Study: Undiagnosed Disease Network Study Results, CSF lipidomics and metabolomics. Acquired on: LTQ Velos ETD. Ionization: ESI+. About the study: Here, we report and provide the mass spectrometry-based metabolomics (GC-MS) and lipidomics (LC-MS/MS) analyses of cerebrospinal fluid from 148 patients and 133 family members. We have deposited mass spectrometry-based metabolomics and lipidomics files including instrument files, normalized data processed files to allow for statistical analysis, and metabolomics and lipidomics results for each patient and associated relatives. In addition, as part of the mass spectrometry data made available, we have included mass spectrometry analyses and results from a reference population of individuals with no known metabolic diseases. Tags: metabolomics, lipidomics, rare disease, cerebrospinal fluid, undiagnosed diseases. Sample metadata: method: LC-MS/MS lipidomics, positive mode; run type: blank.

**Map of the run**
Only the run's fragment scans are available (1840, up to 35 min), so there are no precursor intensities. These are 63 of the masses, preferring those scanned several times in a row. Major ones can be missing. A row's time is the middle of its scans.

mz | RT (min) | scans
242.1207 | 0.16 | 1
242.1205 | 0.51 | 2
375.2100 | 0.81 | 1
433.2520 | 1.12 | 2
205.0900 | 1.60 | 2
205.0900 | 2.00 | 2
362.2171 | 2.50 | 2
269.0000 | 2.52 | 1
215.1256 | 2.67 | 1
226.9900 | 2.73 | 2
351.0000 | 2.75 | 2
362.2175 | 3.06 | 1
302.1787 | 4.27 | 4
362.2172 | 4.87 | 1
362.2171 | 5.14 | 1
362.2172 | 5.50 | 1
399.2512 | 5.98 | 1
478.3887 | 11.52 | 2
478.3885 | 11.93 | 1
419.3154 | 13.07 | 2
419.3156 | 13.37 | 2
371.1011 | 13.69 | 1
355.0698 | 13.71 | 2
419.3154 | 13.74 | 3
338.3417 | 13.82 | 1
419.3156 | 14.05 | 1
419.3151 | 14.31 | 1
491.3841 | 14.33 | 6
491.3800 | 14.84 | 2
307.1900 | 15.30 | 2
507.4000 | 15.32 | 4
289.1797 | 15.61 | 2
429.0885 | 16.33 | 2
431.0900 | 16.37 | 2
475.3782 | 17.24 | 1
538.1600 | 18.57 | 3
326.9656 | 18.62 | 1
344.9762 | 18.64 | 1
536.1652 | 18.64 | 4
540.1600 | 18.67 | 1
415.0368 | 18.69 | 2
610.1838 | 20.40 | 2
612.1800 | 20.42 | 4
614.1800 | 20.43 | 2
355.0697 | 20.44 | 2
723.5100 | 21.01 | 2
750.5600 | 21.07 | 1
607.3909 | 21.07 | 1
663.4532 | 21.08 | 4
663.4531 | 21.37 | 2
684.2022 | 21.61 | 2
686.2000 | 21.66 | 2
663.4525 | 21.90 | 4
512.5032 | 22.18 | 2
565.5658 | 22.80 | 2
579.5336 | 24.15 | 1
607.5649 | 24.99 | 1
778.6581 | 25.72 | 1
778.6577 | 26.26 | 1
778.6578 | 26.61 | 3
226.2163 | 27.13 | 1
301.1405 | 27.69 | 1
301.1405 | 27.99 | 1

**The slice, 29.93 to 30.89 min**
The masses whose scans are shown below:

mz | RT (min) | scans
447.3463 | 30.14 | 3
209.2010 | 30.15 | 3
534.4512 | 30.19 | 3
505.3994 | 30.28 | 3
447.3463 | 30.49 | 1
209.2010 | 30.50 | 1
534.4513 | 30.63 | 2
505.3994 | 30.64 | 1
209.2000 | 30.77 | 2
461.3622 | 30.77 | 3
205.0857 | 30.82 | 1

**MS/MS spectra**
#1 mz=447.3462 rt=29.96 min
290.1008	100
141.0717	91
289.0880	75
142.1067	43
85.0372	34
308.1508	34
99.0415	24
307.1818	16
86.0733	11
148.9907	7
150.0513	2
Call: Tentative composition C28H47O4+. This scan alone may not settle the call. Much of the strong signal is not assigned to this ion.

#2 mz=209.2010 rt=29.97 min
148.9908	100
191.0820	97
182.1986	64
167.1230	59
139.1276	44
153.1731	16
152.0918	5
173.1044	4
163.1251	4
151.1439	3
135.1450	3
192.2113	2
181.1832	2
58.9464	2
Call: Composition C13H25N2+; not identified further. This scan alone may not settle the call. Much of the strong signal is not assigned to this ion.

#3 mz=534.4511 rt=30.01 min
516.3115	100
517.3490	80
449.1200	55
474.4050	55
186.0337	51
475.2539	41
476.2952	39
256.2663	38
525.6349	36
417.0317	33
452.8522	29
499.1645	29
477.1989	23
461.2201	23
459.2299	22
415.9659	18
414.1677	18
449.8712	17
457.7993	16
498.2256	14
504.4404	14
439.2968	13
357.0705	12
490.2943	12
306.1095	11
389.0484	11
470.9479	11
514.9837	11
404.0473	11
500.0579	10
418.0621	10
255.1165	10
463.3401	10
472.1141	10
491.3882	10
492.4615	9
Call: Tentative composition C33H60NO4+. This scan alone may not settle the call.

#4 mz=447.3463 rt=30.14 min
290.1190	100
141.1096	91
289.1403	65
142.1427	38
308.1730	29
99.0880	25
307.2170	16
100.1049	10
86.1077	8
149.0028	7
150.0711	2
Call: Tentative composition C28H47O4+. This scan alone may not settle the call. Much of the strong signal is not assigned to this ion.

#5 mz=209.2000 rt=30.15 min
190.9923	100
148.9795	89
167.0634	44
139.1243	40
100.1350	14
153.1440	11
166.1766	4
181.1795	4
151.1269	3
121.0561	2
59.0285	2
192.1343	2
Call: Likely siloxane background ion. This scan alone may not settle the call.

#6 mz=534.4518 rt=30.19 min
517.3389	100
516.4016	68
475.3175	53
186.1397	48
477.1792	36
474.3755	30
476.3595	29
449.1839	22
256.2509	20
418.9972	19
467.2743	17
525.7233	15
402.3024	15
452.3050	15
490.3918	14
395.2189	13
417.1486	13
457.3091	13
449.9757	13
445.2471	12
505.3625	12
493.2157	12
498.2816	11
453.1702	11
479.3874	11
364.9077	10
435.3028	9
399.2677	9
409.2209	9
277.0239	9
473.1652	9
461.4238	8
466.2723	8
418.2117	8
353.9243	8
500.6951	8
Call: Tentative composition C33H60NO4+. This scan alone may not settle the call.

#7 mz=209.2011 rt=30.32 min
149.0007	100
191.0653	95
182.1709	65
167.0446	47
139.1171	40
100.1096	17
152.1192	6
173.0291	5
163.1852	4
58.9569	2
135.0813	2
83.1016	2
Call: Likely siloxane background ion. This scan alone may not settle the call.

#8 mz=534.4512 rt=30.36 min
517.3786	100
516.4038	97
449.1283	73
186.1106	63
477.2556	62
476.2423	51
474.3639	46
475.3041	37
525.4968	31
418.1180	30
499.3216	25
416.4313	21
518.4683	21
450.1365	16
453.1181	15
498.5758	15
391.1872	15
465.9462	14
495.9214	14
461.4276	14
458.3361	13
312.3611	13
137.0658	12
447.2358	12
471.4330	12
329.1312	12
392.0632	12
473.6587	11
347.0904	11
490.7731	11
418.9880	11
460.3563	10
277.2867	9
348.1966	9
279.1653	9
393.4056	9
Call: Tentative composition C33H60NO4+. This scan alone may not settle the call. Much of the strong signal is not assigned to this ion.

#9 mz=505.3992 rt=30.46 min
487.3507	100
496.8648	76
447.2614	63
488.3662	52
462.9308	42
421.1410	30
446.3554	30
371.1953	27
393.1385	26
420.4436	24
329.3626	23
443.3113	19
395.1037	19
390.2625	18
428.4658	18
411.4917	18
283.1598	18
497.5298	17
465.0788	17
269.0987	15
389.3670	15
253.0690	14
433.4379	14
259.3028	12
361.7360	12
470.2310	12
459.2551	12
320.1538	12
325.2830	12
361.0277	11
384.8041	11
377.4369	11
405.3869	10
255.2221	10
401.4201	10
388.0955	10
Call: Tentative composition C30H53N2O4+. This scan alone may not settle the call.

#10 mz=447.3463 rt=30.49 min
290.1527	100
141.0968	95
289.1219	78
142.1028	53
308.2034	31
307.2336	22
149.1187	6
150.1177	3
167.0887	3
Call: Tentative composition C28H47O4+. Much of the strong signal is not assigned to this ion.

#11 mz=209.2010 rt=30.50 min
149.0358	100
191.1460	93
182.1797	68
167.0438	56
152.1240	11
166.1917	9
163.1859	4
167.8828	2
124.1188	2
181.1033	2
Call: Likely siloxane background ion. This scan alone may not settle the call.

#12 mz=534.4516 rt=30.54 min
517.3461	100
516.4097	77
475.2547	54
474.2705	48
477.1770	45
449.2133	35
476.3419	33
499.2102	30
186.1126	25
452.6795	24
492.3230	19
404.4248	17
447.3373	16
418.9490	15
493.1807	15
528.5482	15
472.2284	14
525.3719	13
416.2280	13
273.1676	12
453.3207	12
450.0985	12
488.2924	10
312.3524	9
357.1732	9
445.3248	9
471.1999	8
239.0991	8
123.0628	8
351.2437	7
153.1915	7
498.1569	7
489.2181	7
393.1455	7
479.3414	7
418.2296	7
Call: Tentative composition C33H60NO4+. This scan alone may not settle the call.

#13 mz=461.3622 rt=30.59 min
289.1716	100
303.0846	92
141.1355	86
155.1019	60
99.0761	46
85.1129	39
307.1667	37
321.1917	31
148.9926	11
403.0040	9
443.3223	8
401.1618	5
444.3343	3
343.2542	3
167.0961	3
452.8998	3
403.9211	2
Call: Tentative composition C29H49O4+. Another ion of the same compound would help confirm this. Much of the strong signal is not assigned to this ion.

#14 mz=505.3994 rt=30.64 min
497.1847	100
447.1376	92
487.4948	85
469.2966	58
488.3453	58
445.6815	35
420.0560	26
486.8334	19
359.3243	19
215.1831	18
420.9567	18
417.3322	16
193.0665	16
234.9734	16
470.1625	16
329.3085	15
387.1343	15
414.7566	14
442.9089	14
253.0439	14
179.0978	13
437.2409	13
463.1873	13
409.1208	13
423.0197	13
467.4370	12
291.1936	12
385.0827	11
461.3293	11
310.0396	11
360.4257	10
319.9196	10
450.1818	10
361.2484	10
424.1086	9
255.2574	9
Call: Tentative composition C30H53N2O4+. This scan alone may not settle the call. Much of the strong signal is not assigned to this ion.

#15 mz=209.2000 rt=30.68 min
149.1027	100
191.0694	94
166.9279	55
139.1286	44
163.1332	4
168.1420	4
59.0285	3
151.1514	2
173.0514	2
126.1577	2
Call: Likely siloxane background ion. This scan alone may not settle the call.

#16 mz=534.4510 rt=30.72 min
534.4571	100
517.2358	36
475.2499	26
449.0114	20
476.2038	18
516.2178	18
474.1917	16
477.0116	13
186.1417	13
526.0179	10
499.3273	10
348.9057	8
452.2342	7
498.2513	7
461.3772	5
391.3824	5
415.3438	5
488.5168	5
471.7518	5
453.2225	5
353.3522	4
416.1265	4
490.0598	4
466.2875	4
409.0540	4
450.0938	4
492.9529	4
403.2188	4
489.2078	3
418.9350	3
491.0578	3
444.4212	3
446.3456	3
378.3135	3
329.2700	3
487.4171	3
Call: Tentative composition C33H60NO4+. This scan alone may not settle the call. Much of the strong signal is not assigned to this ion.

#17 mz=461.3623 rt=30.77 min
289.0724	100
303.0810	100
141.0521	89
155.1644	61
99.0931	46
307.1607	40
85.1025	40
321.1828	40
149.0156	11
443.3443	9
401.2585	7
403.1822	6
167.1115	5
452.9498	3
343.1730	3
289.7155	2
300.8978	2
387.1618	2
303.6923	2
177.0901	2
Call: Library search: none. Formula: undetermined. Fragments with one fitting formula: 99.0931 C5H11N2+, 85.1025 C6H13+.

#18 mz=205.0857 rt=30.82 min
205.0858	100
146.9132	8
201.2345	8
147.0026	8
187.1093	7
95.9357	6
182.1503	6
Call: Composition C12H13O3+; not identified further. This scan alone may not settle the call.

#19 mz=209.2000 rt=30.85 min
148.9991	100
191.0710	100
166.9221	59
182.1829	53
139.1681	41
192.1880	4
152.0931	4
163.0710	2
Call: Likely siloxane background ion. This scan alone may not settle the call.

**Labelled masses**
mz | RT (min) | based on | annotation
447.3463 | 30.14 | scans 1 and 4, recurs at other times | tentatively C28H47O4+ (the spectrum may be mixed) (perhaps background, or a peak's tail)
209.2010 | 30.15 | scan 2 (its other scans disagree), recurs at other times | probably C13H25N2+ (the spectrum may be mixed) (perhaps background, or a peak's tail)
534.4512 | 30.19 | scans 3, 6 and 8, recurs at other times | tentatively C33H60NO4+ (perhaps background, or a peak's tail)
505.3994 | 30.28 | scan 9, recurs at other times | tentatively C30H53N2O4+ (perhaps background, or a peak's tail)
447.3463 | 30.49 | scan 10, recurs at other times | tentatively C28H47O4+ (the spectrum may be mixed) (perhaps background, or a peak's tail)
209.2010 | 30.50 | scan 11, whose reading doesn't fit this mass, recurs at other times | unknown (perhaps background, or a peak's tail)
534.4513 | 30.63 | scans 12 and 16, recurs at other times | tentatively C33H60NO4+ (perhaps background, or a peak's tail)
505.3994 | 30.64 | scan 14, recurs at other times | tentatively C30H53N2O4+ (the spectrum may be mixed) (perhaps background, or a peak's tail)
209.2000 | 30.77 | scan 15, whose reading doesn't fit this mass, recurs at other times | unknown (perhaps background, or a peak's tail)
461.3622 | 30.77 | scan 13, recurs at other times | tentatively C29H49O4+ (the spectrum may be mixed) (perhaps background, or a peak's tail)
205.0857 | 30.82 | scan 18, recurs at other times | probably C12H13O3+ (perhaps background, or a peak's tail)